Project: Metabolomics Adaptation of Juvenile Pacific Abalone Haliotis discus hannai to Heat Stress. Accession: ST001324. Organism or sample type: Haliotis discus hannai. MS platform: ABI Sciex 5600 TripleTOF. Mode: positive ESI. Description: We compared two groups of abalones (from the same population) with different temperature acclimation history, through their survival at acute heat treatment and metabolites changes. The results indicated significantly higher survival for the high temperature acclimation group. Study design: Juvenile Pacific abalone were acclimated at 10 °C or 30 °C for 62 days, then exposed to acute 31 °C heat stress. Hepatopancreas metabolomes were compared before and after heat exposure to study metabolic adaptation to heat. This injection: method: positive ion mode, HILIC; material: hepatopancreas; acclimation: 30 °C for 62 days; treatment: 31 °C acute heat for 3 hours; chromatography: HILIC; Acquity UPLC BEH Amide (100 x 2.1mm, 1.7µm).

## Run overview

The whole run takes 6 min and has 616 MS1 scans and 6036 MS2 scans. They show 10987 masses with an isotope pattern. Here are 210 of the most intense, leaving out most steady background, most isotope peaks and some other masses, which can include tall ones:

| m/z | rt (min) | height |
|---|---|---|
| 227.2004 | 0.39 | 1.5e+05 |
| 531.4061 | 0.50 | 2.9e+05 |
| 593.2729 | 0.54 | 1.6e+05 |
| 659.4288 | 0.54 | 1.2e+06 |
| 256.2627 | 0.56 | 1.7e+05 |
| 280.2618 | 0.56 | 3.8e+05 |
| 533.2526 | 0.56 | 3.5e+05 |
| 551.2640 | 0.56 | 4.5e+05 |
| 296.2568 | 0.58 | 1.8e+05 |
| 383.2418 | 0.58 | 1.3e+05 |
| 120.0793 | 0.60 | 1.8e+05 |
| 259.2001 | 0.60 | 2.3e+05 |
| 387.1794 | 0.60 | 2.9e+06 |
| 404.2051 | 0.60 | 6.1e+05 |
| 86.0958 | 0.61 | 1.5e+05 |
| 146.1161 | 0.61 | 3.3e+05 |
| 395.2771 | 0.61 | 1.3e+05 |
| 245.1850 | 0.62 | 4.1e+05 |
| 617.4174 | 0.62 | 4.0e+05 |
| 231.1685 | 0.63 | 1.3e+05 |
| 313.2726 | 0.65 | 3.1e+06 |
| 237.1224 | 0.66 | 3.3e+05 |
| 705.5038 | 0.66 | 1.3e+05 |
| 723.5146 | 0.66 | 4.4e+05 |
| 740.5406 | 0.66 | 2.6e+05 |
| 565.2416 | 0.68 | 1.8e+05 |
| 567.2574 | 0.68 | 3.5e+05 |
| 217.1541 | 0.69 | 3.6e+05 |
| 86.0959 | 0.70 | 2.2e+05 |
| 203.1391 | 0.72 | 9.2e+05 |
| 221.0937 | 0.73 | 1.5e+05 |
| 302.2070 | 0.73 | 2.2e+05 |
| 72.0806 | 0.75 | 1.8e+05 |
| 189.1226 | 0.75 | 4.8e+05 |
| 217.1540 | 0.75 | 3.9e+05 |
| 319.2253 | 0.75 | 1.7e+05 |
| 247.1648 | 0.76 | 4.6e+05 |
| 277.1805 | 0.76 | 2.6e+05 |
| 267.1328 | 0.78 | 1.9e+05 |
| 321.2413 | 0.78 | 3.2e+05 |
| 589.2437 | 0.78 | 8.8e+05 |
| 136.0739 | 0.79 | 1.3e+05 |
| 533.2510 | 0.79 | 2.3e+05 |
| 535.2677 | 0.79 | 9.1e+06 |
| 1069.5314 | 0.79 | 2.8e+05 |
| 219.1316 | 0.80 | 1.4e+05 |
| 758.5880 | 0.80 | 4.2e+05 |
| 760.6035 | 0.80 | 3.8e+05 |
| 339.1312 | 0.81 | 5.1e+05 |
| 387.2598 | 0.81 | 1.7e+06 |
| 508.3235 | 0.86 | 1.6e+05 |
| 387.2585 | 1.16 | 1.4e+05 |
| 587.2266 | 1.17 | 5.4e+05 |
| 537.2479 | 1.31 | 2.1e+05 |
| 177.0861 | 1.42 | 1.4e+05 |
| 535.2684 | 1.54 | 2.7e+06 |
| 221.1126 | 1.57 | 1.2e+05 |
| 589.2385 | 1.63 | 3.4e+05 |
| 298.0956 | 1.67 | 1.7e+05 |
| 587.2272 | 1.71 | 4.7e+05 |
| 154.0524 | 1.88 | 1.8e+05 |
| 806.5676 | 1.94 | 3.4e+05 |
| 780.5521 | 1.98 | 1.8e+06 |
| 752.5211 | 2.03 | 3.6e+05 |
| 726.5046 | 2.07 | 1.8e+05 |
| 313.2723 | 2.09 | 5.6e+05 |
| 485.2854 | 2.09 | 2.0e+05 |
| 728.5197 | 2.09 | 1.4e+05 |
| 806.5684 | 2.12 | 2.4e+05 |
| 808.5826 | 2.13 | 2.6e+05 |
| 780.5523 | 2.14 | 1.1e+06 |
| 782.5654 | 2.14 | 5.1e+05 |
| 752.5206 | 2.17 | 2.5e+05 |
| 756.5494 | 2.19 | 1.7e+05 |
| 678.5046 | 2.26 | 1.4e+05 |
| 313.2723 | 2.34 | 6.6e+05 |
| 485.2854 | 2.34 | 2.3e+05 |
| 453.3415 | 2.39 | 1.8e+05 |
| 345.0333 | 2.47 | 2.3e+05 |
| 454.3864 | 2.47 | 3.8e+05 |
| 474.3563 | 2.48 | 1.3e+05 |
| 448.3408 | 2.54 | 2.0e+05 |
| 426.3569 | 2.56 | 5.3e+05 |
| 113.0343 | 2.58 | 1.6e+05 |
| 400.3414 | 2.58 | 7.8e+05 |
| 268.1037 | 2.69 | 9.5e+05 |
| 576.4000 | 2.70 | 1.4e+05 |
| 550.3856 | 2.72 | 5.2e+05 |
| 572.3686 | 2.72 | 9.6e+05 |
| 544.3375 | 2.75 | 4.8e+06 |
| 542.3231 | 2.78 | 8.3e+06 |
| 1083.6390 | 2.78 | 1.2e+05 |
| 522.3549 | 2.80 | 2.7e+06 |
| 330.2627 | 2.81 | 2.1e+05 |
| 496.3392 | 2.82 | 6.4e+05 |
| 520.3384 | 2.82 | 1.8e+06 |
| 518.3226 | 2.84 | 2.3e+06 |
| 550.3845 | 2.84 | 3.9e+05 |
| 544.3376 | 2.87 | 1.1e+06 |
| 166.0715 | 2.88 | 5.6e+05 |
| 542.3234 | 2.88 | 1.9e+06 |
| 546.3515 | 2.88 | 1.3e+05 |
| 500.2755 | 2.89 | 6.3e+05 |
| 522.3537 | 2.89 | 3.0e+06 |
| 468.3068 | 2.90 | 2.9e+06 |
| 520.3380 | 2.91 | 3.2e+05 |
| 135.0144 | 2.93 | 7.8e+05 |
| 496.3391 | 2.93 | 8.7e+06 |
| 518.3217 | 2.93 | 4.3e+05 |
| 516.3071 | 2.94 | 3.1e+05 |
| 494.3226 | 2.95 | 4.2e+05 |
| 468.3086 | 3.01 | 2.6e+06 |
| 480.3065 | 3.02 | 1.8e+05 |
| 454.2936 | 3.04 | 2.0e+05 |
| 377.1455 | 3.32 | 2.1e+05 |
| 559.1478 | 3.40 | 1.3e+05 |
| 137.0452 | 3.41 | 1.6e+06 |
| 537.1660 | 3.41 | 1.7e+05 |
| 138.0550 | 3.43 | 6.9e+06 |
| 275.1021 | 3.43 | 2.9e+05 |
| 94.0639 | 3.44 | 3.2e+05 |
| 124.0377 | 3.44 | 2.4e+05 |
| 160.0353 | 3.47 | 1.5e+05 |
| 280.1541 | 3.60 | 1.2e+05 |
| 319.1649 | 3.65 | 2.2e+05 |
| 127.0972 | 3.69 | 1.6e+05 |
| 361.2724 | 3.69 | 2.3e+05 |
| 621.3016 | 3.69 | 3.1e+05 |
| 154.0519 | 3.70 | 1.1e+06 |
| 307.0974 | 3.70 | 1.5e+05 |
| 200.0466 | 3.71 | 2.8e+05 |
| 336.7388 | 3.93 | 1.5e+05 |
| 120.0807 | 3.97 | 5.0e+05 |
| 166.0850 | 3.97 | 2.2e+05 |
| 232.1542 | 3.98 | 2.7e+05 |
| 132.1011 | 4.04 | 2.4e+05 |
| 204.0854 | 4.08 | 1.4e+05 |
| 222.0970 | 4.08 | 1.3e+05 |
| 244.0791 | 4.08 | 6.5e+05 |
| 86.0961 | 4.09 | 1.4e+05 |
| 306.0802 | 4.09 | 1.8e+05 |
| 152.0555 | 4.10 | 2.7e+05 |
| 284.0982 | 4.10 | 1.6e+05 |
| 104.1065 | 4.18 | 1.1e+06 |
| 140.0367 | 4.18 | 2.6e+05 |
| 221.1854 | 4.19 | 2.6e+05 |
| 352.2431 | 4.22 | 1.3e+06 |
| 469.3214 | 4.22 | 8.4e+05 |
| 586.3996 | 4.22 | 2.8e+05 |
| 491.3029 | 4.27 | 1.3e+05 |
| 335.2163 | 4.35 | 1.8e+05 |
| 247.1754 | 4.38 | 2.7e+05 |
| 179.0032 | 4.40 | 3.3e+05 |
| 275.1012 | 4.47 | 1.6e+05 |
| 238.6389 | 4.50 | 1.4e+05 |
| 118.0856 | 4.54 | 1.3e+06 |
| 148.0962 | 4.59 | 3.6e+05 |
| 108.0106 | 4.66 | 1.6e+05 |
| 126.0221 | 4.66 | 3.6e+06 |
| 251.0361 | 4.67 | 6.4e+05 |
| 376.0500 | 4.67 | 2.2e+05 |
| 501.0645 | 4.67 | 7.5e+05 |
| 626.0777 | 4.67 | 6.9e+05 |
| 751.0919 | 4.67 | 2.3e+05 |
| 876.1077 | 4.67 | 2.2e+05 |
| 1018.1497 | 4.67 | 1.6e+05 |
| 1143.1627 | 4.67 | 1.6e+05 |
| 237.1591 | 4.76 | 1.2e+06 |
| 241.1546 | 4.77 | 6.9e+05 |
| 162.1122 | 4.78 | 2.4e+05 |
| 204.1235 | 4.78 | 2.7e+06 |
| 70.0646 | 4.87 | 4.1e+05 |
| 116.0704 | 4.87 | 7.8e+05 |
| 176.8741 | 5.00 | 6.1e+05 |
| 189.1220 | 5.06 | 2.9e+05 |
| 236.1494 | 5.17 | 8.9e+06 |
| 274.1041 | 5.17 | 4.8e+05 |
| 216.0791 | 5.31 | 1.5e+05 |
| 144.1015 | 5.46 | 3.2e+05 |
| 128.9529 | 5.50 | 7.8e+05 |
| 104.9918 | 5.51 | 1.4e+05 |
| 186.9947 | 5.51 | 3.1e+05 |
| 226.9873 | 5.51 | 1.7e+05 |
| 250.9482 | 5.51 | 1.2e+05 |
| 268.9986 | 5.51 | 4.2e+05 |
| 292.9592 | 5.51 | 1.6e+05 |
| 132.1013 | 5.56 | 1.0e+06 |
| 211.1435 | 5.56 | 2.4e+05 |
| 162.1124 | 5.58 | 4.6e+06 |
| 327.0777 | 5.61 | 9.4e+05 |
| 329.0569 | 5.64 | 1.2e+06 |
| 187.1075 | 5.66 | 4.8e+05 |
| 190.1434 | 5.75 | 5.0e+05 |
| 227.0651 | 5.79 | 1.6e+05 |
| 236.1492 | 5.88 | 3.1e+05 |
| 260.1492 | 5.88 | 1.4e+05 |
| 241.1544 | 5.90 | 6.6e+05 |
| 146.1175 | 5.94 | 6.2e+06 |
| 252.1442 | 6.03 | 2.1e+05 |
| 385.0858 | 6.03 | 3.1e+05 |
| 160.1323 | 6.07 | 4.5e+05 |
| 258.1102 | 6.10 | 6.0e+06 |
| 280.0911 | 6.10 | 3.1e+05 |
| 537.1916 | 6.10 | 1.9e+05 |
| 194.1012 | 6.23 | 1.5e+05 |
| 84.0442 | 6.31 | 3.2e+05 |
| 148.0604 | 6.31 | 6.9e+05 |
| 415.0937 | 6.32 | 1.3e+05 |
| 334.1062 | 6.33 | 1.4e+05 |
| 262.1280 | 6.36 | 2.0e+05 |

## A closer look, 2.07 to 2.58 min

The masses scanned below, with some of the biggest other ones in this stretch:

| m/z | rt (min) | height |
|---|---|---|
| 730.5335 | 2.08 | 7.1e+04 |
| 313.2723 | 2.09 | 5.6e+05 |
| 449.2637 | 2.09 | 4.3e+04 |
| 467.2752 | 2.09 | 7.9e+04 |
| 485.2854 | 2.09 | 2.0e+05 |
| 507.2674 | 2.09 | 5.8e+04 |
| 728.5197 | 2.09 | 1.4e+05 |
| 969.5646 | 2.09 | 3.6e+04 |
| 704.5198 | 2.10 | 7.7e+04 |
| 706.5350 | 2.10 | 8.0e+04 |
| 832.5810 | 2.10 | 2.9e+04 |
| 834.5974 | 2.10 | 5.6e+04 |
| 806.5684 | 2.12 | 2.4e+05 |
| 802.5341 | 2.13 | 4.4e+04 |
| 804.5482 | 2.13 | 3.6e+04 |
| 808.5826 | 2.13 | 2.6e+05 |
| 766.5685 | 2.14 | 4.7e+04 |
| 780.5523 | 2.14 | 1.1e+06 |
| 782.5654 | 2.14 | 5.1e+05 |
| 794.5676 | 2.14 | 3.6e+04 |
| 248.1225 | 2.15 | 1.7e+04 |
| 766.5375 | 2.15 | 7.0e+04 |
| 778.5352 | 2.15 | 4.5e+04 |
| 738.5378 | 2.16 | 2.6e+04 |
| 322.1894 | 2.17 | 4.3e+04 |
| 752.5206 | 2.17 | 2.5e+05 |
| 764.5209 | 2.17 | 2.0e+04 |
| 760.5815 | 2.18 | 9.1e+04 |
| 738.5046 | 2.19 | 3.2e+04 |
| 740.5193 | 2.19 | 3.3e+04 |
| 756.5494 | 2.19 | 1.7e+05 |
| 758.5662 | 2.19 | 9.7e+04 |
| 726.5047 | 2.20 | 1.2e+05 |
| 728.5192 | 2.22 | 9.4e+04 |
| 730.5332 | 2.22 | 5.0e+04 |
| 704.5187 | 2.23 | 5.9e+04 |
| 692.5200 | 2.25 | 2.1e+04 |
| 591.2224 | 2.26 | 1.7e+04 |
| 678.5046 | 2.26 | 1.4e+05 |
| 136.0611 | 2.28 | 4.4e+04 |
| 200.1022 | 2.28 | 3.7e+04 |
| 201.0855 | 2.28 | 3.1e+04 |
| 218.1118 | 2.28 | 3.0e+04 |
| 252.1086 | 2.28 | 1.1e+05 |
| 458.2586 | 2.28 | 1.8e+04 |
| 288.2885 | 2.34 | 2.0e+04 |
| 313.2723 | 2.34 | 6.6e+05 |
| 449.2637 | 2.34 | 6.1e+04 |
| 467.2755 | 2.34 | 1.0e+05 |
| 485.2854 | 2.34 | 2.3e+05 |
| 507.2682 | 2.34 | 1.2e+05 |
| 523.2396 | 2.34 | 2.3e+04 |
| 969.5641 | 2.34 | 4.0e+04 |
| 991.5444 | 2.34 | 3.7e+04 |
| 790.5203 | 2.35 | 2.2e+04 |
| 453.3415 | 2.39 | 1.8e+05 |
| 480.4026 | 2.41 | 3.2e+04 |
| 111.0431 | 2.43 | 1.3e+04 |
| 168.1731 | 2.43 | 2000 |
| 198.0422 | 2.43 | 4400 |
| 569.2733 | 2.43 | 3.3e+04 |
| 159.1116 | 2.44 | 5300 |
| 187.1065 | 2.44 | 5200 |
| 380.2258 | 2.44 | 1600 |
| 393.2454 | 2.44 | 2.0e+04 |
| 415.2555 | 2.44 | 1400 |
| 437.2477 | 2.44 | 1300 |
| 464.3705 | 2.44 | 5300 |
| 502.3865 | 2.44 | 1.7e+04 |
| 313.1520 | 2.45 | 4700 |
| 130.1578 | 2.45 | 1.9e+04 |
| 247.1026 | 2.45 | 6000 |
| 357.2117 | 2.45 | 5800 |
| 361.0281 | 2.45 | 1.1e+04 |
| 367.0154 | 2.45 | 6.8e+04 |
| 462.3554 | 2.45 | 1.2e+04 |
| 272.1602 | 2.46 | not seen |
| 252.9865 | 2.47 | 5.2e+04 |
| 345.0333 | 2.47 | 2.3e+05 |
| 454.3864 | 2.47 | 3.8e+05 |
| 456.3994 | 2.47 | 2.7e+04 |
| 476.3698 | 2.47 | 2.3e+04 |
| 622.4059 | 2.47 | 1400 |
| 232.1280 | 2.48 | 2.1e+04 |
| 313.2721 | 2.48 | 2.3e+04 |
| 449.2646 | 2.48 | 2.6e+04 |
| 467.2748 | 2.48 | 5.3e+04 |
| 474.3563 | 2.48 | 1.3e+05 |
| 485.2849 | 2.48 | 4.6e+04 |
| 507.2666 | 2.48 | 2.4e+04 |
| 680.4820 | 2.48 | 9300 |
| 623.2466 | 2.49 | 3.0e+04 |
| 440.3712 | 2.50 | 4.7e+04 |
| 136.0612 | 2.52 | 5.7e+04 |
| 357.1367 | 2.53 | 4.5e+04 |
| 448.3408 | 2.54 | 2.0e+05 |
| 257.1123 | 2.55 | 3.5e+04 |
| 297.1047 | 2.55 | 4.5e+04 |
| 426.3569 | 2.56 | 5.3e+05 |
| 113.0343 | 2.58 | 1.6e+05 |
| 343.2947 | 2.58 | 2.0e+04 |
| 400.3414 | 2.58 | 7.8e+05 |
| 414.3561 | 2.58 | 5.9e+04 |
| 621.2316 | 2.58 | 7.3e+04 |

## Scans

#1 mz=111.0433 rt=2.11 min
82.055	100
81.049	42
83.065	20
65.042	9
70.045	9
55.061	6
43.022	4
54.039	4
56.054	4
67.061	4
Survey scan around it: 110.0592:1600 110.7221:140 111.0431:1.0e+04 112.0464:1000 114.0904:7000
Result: Best ion formula, uncertain: C6H7O2+. Possibly formed in the source. Some main peaks are unassigned, so the spectrum may be mixed.

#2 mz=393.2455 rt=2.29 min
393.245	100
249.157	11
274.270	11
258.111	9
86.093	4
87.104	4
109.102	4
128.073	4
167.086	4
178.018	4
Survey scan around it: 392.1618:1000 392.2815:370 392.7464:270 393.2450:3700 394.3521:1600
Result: Low-mass fragments fit 109.102 C8H13+. Formula: undetermined. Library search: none.

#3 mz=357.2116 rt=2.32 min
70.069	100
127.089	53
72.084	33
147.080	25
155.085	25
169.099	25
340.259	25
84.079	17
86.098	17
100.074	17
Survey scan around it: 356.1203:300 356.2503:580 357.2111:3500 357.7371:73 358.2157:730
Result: Best ion formula, uncertain: C16H29N4O5+. This scan alone may not settle the call. Some main peaks are unassigned, so the spectrum may be mixed.

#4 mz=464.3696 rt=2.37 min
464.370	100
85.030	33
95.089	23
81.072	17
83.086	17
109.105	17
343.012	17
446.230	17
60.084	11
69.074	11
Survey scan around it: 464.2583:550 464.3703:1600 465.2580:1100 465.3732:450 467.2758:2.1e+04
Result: Low-mass fragments fit 85.030 C4H5O2+, 83.086 C6H11+, 81.072 C6H9+. Formula: undetermined. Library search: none.

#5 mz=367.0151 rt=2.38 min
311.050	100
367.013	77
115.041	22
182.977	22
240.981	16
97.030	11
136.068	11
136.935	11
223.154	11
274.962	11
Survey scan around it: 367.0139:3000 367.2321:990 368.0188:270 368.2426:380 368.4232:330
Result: Formula: undetermined. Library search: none.

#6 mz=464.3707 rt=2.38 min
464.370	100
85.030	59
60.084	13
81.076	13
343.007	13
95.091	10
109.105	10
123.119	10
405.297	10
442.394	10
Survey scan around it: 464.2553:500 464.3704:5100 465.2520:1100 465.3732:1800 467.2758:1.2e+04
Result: Low-mass fragments fit 123.119 C9H15+, 85.030 C4H5O2+. Formula: undetermined. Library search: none.

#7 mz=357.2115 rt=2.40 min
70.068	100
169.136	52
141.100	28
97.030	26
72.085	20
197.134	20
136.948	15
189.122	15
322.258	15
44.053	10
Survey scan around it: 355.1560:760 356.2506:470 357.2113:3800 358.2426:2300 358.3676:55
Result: Best ion formula, uncertain: C16H29N4O5+. This scan alone may not settle the call. Some main peaks are unassigned, so the spectrum may be mixed.

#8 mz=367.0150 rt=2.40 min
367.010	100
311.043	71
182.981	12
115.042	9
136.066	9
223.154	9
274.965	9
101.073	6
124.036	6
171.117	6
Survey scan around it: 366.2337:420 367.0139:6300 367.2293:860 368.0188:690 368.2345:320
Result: Low-mass fragments fit 101.073 C4H9N2O+. Formula candidates: C7H14N4NaO8P2+ 0.09. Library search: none.

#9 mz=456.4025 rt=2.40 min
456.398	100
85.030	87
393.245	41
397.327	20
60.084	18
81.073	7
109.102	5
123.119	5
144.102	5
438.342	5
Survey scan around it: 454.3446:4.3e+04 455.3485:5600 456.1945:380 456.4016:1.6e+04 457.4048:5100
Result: Low-mass fragments fit 123.119 C9H15+, 109.102 C8H13+, 85.030 C4H5O2+. Formula: undetermined. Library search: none.

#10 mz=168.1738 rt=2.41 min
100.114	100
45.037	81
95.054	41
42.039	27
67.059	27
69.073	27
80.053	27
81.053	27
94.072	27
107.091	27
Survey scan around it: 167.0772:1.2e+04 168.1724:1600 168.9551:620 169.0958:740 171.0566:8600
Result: Best ion formula, uncertain: C11H22N+. Some main peaks are unassigned, so the spectrum may be mixed.

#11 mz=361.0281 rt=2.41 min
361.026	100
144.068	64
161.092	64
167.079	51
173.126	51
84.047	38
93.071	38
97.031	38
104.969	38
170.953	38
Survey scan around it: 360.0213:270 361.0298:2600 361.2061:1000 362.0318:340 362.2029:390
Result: Low-mass fragments fit 93.071 C7H9+. Formula: undetermined. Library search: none.

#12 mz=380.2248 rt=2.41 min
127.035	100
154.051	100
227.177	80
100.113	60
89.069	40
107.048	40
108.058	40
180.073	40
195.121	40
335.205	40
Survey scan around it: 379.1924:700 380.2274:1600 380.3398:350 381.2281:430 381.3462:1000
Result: Neutral losses: CH3NO to 335.205. Low-mass fragments fit 100.113 C6H14N+. Formula: undetermined. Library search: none.

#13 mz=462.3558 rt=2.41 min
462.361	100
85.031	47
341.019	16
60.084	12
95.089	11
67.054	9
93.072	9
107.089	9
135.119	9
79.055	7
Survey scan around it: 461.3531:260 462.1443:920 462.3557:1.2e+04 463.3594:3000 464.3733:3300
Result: Best ion formula, uncertain: C26H49NNaO4+. Another ion of the same compound would help confirm this.

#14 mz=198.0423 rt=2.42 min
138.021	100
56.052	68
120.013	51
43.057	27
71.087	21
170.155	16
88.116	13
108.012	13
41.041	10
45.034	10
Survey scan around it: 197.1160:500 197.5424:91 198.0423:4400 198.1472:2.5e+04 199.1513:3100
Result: Low-mass fragments fit 45.034 C2H5O+. Formula: undetermined. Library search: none. The spectrum may be mixed.

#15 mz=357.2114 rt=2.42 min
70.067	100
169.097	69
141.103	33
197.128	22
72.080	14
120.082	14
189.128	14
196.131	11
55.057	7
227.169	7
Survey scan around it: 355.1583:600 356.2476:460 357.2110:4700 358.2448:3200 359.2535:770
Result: Ion formula C16H29N4O5+; adduct and structure open. Estimated probability 0.91.
Annotated peaks:
  197.128 = C10H17N2O2+ (C6H12N2O3 lost)
  196.131 = C6H18N3O4+ (C10H11NO lost)
  189.128 = C13H17O+ (C3H12N4O4 lost)
  169.097 = C8H13N2O2+ (C8H16N2O3 lost)
  141.103 = C7H13N2O+
  120.082 = C8H10N+
  72.080 = C4H10N+
  70.067 = C4H8N+
Structure candidates for C16H28N4O5 [M+H]+, most likely first:
  CC(C)CC(NC(=O)CNC(=O)C1CCCN1C(=O)C(C)N)C(=O)O 9%
  CC(=O)NCCCCC(NC(=O)C1CCCN1C(=O)C(C)N)C(=O)O (in silico) 4%
  not listed 87%

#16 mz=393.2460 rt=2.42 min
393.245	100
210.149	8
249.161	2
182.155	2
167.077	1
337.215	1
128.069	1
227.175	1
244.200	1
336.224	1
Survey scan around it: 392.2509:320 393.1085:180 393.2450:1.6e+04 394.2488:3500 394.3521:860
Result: Formula candidates: C18H34N4NaO4+ 0.09. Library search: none.

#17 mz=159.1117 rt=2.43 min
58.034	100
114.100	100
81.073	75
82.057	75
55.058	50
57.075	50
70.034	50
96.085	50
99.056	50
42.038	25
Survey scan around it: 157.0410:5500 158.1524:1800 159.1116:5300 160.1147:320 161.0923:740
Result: Formula: undetermined. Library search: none.

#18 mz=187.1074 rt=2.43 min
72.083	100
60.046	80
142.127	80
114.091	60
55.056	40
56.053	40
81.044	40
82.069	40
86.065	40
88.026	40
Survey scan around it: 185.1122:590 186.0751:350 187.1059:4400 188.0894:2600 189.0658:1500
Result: Best ion formula, uncertain: C8H15N2O3+. The call may need more than this one scan. Some main peaks are unassigned, so the spectrum may be mixed.

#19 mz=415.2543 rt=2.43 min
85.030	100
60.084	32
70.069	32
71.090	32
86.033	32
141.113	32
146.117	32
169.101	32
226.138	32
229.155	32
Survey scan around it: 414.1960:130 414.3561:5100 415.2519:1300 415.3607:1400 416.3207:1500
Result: Low-mass fragments fit 85.030 C4H5O2+. Formula: undetermined. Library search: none. The spectrum may be mixed.

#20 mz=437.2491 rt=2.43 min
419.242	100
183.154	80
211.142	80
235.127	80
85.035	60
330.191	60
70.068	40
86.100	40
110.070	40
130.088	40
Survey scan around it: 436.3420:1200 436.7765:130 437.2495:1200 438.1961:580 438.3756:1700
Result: Neutral losses: H2O to 419.242. Formula: undetermined. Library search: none.

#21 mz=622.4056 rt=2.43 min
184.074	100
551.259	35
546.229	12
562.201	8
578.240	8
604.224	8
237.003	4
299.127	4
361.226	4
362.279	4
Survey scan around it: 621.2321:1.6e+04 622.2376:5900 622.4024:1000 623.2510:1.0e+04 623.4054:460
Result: A weak lead: PC 23:1;O, C31H60NO9P, [M+H]+. Estimated probability 0.58. The spectrum may be mixed.
Annotated peaks:
  299.127 = C11H24O7P+
  184.074 = C5H15NO4P+

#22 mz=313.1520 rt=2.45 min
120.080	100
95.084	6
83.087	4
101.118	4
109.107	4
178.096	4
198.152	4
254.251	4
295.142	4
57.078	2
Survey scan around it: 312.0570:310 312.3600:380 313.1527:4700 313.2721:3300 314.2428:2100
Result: [M+H]+ of C18H20N2O3; a weak lead is Phe-Phe, NC(Cc1ccccc1)C(=O)NC(Cc1ccccc1)C(=O)O or something close to it. Estimated probability 0.58. Likely class: Carboxylic acids and derivatives.
Annotated peaks:
  120.080 = C8H10N+ (C10H11NO3 lost)

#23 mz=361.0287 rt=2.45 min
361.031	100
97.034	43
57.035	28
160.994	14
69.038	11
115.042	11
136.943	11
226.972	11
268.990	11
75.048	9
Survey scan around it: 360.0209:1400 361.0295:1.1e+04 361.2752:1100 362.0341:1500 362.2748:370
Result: Low-mass fragments fit 57.035 C3H5O+. Formula: undetermined. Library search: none.

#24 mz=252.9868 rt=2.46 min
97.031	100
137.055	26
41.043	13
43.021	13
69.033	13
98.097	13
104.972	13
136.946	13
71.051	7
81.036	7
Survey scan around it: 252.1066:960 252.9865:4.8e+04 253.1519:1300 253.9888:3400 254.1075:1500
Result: Formula: undetermined. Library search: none.

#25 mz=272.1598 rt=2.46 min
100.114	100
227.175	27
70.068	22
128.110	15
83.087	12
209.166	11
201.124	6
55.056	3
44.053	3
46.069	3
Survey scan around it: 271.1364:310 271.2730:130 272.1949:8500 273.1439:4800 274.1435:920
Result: Best ion formula, uncertain: C12H22N3O4+. Estimated probability 0.51.
Annotated peaks:
  201.124 = C9H17N2O3+ (C3H5NO lost)
  100.114 = C6H14N+ (C6H8N2O4 lost)
  83.087 = C6H11+ (C6H11N3O4 lost)

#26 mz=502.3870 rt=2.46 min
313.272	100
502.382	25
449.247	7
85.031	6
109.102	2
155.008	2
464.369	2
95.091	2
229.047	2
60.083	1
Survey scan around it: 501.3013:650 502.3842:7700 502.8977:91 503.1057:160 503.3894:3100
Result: Best ion formula, uncertain: C29H53NNaO4+. Another ion of the same compound would help confirm this.

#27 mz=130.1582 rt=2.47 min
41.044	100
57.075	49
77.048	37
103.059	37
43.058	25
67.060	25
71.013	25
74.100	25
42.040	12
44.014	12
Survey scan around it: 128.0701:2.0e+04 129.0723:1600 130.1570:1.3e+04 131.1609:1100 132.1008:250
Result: Formula: undetermined. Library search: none.

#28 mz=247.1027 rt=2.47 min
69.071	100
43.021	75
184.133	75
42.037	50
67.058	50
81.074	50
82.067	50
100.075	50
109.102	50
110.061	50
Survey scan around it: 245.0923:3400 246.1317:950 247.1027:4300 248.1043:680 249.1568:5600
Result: Low-mass fragments fit 109.102 C8H13+, 82.067 C5H8N+, 69.071 C5H9+. Formula: undetermined. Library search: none.

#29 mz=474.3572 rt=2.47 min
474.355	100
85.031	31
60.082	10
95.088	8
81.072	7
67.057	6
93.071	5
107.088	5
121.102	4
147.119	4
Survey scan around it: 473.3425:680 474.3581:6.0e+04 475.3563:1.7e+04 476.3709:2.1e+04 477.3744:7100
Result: Low-mass fragments fit 147.119 C11H15+, 107.088 C8H11+, 95.088 C7H11+, 81.072 C6H9+, 60.082 C3H10N+. Formula: undetermined. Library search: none.

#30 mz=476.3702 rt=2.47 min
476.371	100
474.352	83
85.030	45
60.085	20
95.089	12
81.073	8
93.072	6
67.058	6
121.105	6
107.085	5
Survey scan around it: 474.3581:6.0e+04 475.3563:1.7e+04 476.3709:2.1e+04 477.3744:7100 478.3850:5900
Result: Low-mass fragments fit 93.072 C7H9+, 85.030 C4H5O2+. Formula: undetermined. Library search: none.

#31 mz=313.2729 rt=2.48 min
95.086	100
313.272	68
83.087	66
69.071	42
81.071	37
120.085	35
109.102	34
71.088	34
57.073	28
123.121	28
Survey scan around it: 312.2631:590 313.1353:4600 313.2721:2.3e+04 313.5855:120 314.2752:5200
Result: Low-mass fragments fit 109.102 C8H13+, 95.086 C7H11+, 83.087 C6H11+, 81.071 C6H9+, 69.071 C5H9+. Formula: undetermined. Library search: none.

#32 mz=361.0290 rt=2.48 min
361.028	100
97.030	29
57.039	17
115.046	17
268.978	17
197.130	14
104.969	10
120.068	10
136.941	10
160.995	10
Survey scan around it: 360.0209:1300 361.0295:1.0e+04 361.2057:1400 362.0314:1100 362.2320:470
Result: Formula: undetermined. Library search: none.

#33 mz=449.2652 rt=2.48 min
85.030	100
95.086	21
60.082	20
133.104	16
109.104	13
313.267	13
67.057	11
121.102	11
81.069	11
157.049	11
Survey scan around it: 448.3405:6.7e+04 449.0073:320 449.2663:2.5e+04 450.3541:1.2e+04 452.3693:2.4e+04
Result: Low-mass fragments fit 95.086 C7H11+, 85.030 C4H5O2+, 60.082 C3H10N+. Possible markers: 85.030 (the acylcarnitine marker). Formula: undetermined. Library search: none.

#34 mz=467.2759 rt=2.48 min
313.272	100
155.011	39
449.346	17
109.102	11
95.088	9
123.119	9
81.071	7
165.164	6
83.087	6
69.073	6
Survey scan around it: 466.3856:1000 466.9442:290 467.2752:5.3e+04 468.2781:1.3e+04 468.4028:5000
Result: Best ion formula, uncertain: C22H44O8P+.

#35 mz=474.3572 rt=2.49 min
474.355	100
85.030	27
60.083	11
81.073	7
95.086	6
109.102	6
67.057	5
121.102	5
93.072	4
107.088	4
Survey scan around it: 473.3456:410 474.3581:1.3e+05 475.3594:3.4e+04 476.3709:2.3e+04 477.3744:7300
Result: Low-mass fragments fit 109.102 C8H13+, 107.088 C8H11+, 95.086 C7H11+, 93.072 C7H9+, 85.030 C4H5O2+. Formula: undetermined. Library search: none.

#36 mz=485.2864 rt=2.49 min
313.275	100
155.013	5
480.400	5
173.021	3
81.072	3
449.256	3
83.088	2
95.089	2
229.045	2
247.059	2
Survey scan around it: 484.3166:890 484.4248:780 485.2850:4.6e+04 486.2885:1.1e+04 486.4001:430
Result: A weak lead: LPG 16:0, C22H45O9P, [M+H]+. Estimated probability 0.69.
Annotated peaks:
  313.275 = C19H37O3+ (C3H9O6P lost)

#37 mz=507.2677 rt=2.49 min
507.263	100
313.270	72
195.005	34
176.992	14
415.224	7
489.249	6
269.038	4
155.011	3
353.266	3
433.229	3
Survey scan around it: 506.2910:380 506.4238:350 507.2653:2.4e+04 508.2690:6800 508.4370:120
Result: Appears at about the same time as scan 36, and the two masses fit one molecule, C22H45O9P, as [M+H]+ there and [M+Na]+ here. Without that clue: Formula: undetermined. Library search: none. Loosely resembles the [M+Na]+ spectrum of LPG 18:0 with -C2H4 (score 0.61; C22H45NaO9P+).

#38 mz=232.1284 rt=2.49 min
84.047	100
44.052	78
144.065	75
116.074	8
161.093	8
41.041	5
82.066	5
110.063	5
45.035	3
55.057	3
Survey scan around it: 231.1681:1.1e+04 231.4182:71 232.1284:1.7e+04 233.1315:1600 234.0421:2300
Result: Likely formula C9H17N3O4 ([M+H]+, ion C9H18N3O4+). Some main peaks are unassigned, so the spectrum may be mixed.

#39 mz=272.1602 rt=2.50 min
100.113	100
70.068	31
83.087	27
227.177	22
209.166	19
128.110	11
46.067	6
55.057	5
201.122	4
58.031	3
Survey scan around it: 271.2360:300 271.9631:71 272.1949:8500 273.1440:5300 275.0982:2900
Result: Best ion formula, uncertain: C12H22N3O4+. Estimated probability 0.51.
Annotated peaks:
  100.113 = C6H14N+ (C6H8N2O4 lost)
  83.087 = C6H11+ (C6H11N3O4 lost)

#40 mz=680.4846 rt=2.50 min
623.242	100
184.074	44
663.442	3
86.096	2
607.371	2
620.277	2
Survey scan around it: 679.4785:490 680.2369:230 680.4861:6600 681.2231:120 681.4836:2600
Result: Best ion formula, uncertain: C35H71NO9P+. Some main peaks are unassigned, so the spectrum may be mixed.

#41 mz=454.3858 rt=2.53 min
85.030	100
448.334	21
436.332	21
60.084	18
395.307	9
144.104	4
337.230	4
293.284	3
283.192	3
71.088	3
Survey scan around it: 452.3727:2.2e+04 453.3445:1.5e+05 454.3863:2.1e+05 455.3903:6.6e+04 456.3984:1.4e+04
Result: Low-mass fragments fit 85.030 C4H5O2+. Formula candidates: C27H52NO4+ 0.28. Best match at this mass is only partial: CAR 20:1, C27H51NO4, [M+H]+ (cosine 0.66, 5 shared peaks).

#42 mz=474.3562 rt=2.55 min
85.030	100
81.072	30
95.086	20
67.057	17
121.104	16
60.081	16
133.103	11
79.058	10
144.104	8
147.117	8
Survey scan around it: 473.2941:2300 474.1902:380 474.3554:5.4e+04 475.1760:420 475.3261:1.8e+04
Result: Level 3: CAR 22:5 | C29H47NO4 | [M+H]+.
Annotated peaks:
  147.117 = C11H15+
  144.104 = C7H14NO2+
  133.103 = C10H13+
  121.104 = C9H13+
  95.086 = C7H11+
  85.030 = C4H5O2+
  81.072 = C6H9+
  60.081 = C3H10N+

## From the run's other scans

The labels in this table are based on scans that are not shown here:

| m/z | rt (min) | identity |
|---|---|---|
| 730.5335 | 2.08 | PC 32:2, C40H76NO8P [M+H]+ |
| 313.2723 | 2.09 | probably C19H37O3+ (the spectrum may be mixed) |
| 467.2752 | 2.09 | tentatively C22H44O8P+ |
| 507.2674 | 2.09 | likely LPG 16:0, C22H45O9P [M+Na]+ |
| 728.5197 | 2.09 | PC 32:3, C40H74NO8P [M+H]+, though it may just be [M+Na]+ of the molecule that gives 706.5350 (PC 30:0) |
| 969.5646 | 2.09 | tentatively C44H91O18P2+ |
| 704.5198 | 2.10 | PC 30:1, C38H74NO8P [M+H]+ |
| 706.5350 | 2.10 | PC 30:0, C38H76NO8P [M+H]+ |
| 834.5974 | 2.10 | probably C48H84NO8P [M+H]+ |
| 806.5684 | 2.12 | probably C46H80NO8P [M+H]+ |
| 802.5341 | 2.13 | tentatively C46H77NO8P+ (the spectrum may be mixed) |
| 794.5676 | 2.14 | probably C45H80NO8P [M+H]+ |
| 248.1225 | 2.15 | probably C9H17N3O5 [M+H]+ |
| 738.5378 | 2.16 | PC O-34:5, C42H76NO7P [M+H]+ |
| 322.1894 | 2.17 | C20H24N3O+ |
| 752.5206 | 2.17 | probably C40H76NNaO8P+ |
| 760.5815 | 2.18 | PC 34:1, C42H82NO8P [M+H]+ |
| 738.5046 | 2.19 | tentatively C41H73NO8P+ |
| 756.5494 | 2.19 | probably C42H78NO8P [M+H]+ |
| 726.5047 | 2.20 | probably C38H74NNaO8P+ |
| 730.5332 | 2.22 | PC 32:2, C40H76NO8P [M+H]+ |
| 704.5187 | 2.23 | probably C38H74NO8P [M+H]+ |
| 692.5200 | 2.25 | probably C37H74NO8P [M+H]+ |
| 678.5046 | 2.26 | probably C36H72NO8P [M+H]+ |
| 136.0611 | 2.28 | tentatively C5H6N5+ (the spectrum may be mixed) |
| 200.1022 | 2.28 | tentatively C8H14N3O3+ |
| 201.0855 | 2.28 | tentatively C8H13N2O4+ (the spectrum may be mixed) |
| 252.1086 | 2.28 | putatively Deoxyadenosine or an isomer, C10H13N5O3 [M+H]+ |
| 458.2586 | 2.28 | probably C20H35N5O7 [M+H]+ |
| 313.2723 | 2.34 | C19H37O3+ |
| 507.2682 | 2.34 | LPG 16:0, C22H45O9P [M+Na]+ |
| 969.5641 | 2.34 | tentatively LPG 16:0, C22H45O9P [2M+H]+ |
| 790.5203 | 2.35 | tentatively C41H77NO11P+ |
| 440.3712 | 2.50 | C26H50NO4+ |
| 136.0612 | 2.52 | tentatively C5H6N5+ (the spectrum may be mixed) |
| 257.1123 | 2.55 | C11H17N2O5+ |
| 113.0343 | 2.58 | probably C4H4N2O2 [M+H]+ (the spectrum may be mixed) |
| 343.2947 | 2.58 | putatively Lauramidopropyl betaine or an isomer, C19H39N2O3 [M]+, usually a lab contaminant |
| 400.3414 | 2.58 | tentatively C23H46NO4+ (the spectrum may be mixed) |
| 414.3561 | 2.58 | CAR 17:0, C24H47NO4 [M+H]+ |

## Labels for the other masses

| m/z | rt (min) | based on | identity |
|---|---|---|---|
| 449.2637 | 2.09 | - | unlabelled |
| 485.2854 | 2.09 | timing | probably [M+H]+ of the molecule that gives 507.2674 (likely LPG 16:0) |
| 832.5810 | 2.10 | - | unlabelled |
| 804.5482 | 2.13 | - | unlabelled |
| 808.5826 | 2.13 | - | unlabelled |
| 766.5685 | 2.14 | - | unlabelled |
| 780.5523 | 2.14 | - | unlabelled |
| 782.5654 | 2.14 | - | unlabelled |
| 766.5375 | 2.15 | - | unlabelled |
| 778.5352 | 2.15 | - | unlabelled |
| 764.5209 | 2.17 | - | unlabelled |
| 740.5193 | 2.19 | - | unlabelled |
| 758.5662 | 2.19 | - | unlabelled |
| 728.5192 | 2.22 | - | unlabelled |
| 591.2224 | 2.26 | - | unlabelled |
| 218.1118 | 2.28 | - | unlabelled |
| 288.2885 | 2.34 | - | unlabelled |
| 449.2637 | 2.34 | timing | probably [M+H-2H2O]+ of the molecule that gives 969.5641 (tentatively LPG 16:0) |
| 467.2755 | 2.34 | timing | probably [M+H-H2O]+ of the molecule that gives 969.5641 (tentatively LPG 16:0) |
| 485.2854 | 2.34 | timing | probably [M+H]+ of the molecule that gives 507.2682 (LPG 16:0) |
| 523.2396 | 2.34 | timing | probably [M+K]+ of the molecule that gives 507.2682 (LPG 16:0) |
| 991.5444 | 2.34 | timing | probably [2M+Na]+ of the molecule that gives 507.2682 (LPG 16:0) |
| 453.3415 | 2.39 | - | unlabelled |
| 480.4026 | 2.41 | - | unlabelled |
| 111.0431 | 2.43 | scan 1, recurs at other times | tentatively C6H7O2+ (the spectrum may be mixed) (perhaps background, or a peak's tail) |
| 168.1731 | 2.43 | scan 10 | tentatively C11H22N+ (the spectrum may be mixed) |
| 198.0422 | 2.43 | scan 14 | unlabelled |
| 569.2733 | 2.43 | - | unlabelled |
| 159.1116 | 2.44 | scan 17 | unlabelled |
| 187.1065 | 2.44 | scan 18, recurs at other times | tentatively C8H15N2O3+ (the spectrum may be mixed) (perhaps background, or a peak's tail) |
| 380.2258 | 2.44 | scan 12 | unlabelled |
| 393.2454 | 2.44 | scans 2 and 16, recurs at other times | unlabelled (perhaps background, or a peak's tail) |
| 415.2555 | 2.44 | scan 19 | unlabelled |
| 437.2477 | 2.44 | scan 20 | unlabelled |
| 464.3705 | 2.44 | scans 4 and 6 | unlabelled |
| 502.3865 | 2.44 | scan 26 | tentatively C29H53NNaO4+ |
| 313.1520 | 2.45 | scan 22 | tentatively Phe-Phe or an isomer, C18H20N2O3 [M+H]+ |
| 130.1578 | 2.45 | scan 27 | unlabelled |
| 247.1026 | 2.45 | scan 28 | unlabelled |
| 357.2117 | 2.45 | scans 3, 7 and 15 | tentatively C16H29N4O5+ (the spectrum may be mixed) |
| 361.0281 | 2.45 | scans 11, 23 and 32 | unlabelled |
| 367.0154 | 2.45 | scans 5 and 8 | unlabelled |
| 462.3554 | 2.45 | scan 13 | tentatively C26H49NNaO4+ |
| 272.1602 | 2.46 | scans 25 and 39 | tentatively C12H22N3O4+ (not in the survey scan, so doubtful) |
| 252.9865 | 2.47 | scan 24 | unlabelled |
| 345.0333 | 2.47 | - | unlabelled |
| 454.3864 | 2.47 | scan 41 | unlabelled |
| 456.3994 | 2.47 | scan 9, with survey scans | probably an isotope peak of 454.3864 |
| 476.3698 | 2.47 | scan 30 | unlabelled |
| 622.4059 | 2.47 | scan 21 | tentatively PC 23:1;O, C31H60NO9P [M+H]+ (the spectrum may be mixed) |
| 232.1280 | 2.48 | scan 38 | probably C9H17N3O4 [M+H]+ (the spectrum may be mixed) |
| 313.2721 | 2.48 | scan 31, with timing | probably an in-source fragment of the molecule that gives 485.2849 (tentatively LPG 16:0) |
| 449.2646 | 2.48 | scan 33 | unlabelled |
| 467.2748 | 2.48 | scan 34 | tentatively C22H44O8P+ |
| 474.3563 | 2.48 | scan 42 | CAR 22:5, C29H47NO4 [M+H]+ |
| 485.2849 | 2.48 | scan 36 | tentatively LPG 16:0, C22H45O9P [M+H]+ |
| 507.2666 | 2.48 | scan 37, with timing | probably [M+Na]+ of the molecule that gives 485.2849 (tentatively LPG 16:0) |
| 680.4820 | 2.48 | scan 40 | tentatively C35H71NO9P+ (the spectrum may be mixed) |
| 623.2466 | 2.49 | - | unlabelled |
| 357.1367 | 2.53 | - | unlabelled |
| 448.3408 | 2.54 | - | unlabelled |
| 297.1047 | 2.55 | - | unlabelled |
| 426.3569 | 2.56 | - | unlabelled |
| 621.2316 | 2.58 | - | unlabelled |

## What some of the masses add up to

- At 2.09 min, 2 masses probably come from one molecule, likely LPG 16:0 (C22H45O9P): 507.2674 [M+Na]+ and 485.2854 [M+H]+.
- At 2.34 min, 4 masses probably come from one molecule, LPG 16:0 (C22H45O9P): 507.2682 [M+Na]+, 485.2854 [M+H]+, 523.2396 [M+K]+ and 991.5444 [2M+Na]+.
- At 2.34 min, 3 masses probably come from one molecule, tentatively LPG 16:0 (C22H45O9P): 969.5641 [2M+H]+, 467.2755 [M+H-H2O]+ and 449.2637 [M+H-2H2O]+.
- At 2.48 min, 3 masses probably come from one molecule, tentatively LPG 16:0 (C22H45O9P): 485.2849 [M+H]+, 507.2666 [M+Na]+ and 313.2721 fragment.